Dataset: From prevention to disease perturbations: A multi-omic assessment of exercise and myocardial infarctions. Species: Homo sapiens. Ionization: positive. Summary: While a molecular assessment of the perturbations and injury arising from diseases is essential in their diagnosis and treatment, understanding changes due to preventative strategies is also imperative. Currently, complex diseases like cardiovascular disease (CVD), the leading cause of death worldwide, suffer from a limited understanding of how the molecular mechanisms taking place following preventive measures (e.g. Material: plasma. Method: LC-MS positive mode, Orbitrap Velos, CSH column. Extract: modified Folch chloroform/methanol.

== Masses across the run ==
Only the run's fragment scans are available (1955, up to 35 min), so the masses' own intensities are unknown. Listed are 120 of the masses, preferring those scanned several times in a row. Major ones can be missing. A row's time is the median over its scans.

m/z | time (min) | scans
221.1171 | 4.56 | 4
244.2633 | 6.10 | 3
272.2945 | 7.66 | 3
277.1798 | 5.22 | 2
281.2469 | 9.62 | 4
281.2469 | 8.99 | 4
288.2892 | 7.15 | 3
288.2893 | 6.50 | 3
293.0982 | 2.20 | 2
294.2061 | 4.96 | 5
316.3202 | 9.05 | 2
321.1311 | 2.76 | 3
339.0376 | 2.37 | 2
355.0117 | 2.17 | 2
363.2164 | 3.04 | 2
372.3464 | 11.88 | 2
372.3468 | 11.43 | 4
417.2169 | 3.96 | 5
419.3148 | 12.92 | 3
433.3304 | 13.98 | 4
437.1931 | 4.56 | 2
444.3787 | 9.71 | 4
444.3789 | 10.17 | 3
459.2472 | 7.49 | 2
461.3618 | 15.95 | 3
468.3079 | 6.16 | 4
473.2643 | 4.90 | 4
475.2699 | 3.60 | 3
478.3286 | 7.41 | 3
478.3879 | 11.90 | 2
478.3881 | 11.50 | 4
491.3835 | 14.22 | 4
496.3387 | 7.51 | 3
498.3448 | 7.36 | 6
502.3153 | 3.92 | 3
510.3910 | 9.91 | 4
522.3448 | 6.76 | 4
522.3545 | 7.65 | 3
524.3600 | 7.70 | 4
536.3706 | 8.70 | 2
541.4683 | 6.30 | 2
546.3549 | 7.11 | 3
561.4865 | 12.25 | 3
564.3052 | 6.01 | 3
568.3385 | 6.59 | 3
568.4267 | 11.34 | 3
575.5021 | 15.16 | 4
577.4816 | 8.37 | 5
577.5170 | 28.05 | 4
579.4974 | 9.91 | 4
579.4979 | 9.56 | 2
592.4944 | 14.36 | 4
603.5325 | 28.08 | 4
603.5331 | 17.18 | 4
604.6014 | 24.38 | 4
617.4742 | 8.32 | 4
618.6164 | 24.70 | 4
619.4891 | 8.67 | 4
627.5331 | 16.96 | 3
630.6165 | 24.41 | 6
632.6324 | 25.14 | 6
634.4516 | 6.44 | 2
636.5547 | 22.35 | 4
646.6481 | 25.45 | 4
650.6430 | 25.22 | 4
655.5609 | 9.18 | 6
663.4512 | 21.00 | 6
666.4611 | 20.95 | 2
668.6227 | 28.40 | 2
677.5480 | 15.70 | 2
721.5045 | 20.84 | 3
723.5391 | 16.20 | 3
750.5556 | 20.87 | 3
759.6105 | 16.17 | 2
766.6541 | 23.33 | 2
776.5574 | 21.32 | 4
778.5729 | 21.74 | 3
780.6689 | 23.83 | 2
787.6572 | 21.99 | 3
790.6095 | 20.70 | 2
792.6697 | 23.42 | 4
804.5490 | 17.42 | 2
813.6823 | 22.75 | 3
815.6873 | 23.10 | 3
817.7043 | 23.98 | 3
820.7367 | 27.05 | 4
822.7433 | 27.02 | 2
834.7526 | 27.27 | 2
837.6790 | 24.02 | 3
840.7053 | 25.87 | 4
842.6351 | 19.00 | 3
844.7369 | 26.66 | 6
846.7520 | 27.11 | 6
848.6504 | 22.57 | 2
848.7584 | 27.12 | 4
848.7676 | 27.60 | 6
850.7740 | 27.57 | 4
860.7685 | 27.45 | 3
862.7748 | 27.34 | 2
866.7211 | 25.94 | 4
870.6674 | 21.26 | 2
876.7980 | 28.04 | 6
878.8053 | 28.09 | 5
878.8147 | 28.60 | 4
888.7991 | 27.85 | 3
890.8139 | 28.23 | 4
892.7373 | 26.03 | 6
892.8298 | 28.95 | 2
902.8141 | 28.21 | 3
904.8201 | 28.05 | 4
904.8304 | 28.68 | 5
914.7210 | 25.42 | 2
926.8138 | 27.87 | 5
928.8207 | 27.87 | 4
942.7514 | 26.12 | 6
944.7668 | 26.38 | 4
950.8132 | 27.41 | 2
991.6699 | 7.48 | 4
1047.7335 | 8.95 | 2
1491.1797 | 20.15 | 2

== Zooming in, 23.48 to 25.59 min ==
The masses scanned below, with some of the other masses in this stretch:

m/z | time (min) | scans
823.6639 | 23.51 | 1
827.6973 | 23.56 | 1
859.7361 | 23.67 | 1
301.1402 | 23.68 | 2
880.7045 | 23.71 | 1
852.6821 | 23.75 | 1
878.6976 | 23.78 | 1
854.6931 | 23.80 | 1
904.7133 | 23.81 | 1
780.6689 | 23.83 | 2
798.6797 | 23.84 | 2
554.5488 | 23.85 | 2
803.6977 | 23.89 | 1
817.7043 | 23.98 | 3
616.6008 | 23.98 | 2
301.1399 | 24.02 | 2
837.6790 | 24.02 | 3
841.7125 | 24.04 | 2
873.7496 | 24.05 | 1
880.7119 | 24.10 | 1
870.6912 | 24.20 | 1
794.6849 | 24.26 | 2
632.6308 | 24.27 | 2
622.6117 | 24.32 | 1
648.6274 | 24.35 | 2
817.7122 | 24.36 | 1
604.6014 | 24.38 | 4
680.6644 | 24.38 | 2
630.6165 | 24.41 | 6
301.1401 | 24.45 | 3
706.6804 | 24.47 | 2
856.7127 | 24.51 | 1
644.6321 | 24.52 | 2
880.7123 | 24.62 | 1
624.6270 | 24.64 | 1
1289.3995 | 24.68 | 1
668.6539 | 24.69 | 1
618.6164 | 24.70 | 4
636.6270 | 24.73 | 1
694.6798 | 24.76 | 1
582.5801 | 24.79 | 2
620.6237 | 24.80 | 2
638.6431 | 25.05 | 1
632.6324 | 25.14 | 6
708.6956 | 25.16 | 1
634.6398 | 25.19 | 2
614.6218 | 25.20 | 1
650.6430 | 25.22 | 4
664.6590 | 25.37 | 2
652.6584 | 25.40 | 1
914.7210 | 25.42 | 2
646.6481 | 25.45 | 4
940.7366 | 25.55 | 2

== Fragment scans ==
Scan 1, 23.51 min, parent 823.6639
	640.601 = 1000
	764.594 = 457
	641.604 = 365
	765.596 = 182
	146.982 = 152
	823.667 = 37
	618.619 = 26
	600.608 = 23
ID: Likely formula C46H93N2O6P ([M+Na]+, ion C46H93N2NaO6P+). Estimated probability 0.90. Class: Sphingolipids.
Peaks:
- 146.982 C2H5NaO4P+
- 764.594 C43H84NNaO6P+ (C3H9N lost)
- 823.667 C46H93N2NaO6P+ precursor

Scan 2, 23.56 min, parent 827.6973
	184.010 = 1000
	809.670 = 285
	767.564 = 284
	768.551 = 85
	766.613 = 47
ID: Ion formula probably C48H96N2O6P+. A better scan would help confirm this.

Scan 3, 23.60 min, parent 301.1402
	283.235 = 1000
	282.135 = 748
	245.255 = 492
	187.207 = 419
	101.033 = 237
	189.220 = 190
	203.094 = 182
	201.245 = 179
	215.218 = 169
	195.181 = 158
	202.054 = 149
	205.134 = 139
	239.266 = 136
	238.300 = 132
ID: Ion formula probably C16H22NaO4+. A better scan would help confirm this.

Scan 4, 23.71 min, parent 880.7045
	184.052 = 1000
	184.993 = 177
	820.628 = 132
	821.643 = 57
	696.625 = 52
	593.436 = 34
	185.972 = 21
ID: A weak lead: PC O-44:5, C52H96NO7P, [M+H]+. The selected precursor is its M+2 isotope peak. Estimated probability 0.69.

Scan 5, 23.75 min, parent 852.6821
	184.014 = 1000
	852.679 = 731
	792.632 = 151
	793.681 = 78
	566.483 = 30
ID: Ion formula probably C50H95NO7P+. A better scan would help confirm this. Estimated probability 0.87.
Peaks:
- 793.681 C49H94O5P+ (CHNO2 lost)
- 852.679 C50H95NO7P+ precursor

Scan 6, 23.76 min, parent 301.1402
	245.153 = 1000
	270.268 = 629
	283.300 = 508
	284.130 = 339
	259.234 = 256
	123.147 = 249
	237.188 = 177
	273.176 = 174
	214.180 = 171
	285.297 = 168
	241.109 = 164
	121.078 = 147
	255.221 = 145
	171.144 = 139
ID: Ion formula probably C16H22NaO4+.

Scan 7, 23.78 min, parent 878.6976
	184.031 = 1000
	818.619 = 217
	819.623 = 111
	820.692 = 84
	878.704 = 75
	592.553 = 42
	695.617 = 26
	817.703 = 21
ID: Likely formula C52H96NO7P ([M+H]+, ion C52H97NO7P+). A better scan would help confirm this. Estimated probability 0.75.
Peaks:
- 818.619 C49H87O7P+•
- 819.623 C49H88O7P+ (C3H9N lost)
- 820.692 C50H95NO5P+ (C2H2O2 lost)
- 878.704 C52H97NO7P+ precursor

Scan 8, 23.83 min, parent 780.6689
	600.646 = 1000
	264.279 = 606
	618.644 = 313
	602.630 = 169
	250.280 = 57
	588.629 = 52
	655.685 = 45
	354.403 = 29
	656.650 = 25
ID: Ion formula C47H90NO7+; adduct and structure open. A better scan would help confirm this.

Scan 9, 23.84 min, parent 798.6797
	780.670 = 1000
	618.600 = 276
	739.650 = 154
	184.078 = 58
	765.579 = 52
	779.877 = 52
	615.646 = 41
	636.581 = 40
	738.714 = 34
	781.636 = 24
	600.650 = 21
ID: A weak lead: HexCer 41:1;O2, C47H91NO8, [M+H]+. A better scan would help confirm this. Estimated probability 0.69.
Peaks:
- 615.646 C43H83O+
- 780.670 C47H90NO7+ (H2O lost)

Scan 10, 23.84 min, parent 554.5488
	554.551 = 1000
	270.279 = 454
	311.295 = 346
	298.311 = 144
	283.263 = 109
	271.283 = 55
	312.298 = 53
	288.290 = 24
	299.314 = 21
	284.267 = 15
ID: Ion formula probably C35H72NO3+. A better scan would help confirm this. Estimated probability 0.80.
Peaks:
- 270.279 C17H36NO+
- 283.263 C18H35O2+
- 288.290 C17H38NO2+
- 298.311 C19H40NO+
- 311.295 C20H39O2+
- 554.551 C35H72NO3+ precursor

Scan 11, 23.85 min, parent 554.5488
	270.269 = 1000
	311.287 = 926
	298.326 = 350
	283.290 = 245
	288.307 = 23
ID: Ion formula probably C35H72NO3+. A better scan would help confirm this. Much of the strong signal is not assigned to this ion.

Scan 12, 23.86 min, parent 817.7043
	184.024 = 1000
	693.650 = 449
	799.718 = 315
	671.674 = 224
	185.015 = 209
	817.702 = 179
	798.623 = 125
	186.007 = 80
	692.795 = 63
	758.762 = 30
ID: Ion formula probably C47H96N2O6P+. The selected precursor is its M+2 isotope peak.

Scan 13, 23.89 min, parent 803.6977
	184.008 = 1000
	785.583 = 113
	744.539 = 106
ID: Ion formula probably C46H96N2O6P+.

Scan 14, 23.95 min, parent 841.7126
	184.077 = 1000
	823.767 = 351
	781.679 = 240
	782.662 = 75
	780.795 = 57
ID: Ion formula probably C49H98N2O6P+. A better scan would help confirm this.

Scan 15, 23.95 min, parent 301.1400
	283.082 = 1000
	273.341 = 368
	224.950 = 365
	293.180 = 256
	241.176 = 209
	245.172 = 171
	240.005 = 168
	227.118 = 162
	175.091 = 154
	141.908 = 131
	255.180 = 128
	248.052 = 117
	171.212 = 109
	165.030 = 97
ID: Ion formula probably C16H22NaO4+. A better scan would help confirm this.

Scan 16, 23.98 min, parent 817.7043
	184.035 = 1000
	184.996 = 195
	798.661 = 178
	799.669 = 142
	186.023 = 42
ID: Ion formula probably C47H96N2O6P+. The selected precursor is its M+2 isotope peak.

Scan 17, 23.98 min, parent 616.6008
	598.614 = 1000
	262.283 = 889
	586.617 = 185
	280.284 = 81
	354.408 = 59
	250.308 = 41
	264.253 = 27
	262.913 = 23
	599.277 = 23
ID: Ion formula C41H78NO2+; adduct and structure open. A better scan would help confirm this. Much of the strong signal is not assigned to this ion.

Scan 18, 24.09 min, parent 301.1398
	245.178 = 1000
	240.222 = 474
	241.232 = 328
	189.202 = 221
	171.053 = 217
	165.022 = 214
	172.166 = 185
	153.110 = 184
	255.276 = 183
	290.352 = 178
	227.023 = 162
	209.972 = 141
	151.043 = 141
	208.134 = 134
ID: Ion formula probably C16H22NaO4+. A better scan would help confirm this.

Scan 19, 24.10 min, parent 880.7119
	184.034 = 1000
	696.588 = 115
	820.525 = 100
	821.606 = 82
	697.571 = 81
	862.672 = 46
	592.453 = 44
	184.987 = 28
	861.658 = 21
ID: Ion formula probably C52H99NO7P+. Much of the strong signal is not assigned to this ion.

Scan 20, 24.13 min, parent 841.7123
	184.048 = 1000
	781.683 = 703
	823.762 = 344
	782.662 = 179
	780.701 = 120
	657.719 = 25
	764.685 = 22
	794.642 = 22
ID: Ion formula probably C49H98N2O6P+. A better scan would help confirm this.

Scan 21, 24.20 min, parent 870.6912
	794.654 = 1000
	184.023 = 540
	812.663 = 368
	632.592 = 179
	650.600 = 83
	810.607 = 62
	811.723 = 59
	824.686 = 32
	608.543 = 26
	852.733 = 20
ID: Likely formula C50H96NO8P ([M+H]+, ion C50H97NO8P+). Estimated probability 0.82. Class: Glycerophospholipids. A better scan would help confirm this.
Peaks:
- 184.023 C7H6NO5+

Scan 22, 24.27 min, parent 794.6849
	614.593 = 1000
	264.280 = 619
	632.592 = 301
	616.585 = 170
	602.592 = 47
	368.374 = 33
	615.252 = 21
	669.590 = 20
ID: Ion formula C48H92NO7+; adduct and structure open. A better scan would help confirm this.

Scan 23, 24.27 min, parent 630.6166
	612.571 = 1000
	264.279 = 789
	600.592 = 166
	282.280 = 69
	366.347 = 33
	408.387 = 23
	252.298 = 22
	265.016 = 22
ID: Ion formula C42H80NO2+; adduct and structure open. A better scan would help confirm this. Much of the strong signal is not assigned to this ion.

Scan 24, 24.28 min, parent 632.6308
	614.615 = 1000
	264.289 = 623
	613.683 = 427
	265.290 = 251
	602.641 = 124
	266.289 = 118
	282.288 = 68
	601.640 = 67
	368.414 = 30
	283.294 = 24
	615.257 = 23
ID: Ion formula C42H82NO2+; adduct and structure open. A better scan would help confirm this.

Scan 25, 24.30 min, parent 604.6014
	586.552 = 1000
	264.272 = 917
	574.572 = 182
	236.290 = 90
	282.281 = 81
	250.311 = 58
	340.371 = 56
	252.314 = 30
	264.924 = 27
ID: Ion formula probably C40H78NO2+. Much of the strong signal is not assigned to this ion.

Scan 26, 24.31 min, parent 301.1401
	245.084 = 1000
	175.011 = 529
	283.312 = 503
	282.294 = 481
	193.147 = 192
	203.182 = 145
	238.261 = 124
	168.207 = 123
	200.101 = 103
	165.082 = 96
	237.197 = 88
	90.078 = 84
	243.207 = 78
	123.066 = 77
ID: Ion formula probably C16H22NaO4+. A better scan would help confirm this.

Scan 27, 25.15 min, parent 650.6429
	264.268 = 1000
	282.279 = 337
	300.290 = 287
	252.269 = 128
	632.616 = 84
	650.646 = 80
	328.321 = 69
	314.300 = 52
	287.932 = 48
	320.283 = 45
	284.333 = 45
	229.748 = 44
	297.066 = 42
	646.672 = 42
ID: Lipid: Cer 18:1;O2/24:0 (C42H83NO3, [M+H]+). Double-bond positions are not determined.
Peaks:
- 252.269 C17H34N+
- 264.268 C18H34N+
- 282.279 C18H36NO+
- 300.290 C18H38NO2+
- 328.321 C20H42NO2+
- 650.646 C42H84NO3+ precursor

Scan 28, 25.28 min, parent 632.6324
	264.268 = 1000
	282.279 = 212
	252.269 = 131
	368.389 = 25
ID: Lipid: Cer 18:1;O2/24:0 (C42H83NO3, [M+H-H2O]+). Double-bond positions are not determined.
Peaks:
- 252.269 C17H34N+
- 264.268 C18H34N+
- 282.279 C18H36NO+

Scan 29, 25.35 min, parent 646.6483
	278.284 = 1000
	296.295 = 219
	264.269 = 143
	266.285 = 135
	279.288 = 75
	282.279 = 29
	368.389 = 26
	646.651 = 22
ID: Ion formula C43H84NO2+; adduct and structure open. Estimated probability 0.99. Class: Sphingolipids.
Peaks:
- 264.269 C18H34N+
- 266.285 C18H36N+
- 278.284 C19H36N+
- 296.295 C19H38NO+
- 646.651 C43H84NO2+ precursor

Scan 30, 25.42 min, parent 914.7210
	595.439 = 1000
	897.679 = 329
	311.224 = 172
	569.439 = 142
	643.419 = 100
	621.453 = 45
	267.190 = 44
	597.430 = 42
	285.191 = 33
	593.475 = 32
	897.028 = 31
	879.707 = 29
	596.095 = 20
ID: Ion formula C59H96NO6+; adduct and structure open. Estimated probability 0.92.
Peaks:
- 311.224 C21H29NO+•
- 595.439 C41H57NO2+•
- 597.430 C41H57O3+
- 621.453 C40H61O5+

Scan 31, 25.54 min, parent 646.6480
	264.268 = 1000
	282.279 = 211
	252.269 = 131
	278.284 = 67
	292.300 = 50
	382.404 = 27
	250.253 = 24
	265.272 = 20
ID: Lipid: Cer 18:1;O2/25:0 (C43H85NO3, [M+H-H2O]+).
Peaks:
- 252.269 C17H34N+
- 264.268 C18H34N+
- 278.284 C19H36N+
- 282.279 C18H36NO+
- 292.300 C20H38N+

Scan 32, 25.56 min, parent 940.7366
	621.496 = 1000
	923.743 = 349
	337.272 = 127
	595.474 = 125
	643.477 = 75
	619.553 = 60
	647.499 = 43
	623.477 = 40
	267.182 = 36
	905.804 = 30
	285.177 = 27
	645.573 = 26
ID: Ion formula C61H98NO6+; adduct and structure open. Estimated probability 1.00. Class: Glycerolipids.
Peaks:
- 337.272 C21H37O3+
- 621.496 C37H67NO6+•

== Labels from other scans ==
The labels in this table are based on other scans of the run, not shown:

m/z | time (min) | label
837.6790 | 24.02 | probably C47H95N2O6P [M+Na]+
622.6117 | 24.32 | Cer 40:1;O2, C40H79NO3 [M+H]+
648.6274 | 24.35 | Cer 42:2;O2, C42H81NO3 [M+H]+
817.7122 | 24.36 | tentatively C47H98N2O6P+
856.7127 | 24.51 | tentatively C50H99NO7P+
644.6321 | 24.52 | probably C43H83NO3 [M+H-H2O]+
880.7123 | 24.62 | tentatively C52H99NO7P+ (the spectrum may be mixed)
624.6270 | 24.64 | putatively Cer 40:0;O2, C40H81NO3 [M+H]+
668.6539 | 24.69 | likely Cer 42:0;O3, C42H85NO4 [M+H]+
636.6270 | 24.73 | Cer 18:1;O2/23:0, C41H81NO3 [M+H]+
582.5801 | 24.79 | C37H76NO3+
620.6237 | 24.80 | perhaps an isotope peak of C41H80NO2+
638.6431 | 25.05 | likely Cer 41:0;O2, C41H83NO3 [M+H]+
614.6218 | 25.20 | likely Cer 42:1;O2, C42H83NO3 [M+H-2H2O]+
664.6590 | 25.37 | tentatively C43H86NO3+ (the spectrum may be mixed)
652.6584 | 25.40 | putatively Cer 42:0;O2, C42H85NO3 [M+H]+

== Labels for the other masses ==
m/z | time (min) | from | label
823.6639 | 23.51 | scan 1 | probably C46H93N2O6P [M+Na]+
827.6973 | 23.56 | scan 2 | tentatively C48H96N2O6P+
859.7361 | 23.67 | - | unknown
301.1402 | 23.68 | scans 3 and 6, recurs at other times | tentatively C16H22NaO4+ (perhaps background, or a peak's tail)
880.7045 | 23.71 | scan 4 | perhaps an isotope peak of C52H97NO7P+
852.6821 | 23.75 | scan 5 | tentatively C50H95NO7P+
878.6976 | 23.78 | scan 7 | probably C52H96NO7P [M+H]+
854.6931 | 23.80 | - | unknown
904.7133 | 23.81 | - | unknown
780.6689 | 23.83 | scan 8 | probably C47H90NO7+
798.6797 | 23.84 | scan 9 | tentatively HexCer 41:1;O2, C47H91NO8 [M+H]+
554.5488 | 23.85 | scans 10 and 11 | tentatively C35H72NO3+
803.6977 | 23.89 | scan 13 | tentatively C46H96N2O6P+
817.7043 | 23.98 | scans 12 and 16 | perhaps an isotope peak of C47H96N2O6P+
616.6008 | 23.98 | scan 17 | probably C41H78NO2+ (the spectrum may be mixed)
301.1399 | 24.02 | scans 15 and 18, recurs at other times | tentatively C16H22NaO4+ (perhaps background, or a peak's tail)
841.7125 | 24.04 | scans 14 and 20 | tentatively C49H98N2O6P+
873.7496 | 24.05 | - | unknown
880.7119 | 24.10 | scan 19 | tentatively C52H99NO7P+ (the spectrum may be mixed)
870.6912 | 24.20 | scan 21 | probably C50H96NO8P [M+H]+
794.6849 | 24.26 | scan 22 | probably C48H92NO7+
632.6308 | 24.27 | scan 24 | probably C42H82NO2+
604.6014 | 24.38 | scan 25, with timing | probably [M+H-H2O]+ of the molecule that gives 622.6117 (Cer 40:1;O2)
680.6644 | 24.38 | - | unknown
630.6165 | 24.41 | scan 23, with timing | probably [M+H-H2O]+ of the molecule that gives 648.6274 (Cer 42:2;O2)
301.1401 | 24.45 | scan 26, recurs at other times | tentatively C16H22NaO4+ (perhaps background, or a peak's tail)
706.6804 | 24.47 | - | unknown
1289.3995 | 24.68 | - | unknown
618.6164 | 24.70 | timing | probably [M+H-H2O]+ of the molecule that gives 636.6270 (Cer 18:1;O2/23:0)
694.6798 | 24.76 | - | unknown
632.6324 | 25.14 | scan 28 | Cer 18:1;O2/24:0, C42H83NO3 [M+H-H2O]+
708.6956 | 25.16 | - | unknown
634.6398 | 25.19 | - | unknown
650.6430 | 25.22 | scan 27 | Cer 18:1;O2/24:0, C42H83NO3 [M+H]+
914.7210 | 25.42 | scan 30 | C59H96NO6+
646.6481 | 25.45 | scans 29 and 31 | Cer 18:1;O2/25:0, C43H85NO3 [M+H-H2O]+
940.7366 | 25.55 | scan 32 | C61H98NO6+

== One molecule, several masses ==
- At 24.32 min, 2 masses probably come from one molecule, Cer 40:1;O2 (C40H79NO3): 622.6117 [M+H]+ and 604.6014 [M+H-H2O]+.
- At 24.35 min, 2 masses probably come from one molecule, Cer 42:2;O2 (C42H81NO3): 648.6274 [M+H]+ and 630.6165 [M+H-H2O]+.
- At 24.73 min, 2 masses probably come from one molecule, Cer 18:1;O2/23:0 (C41H81NO3): 636.6270 [M+H]+ and 618.6164 [M+H-H2O]+.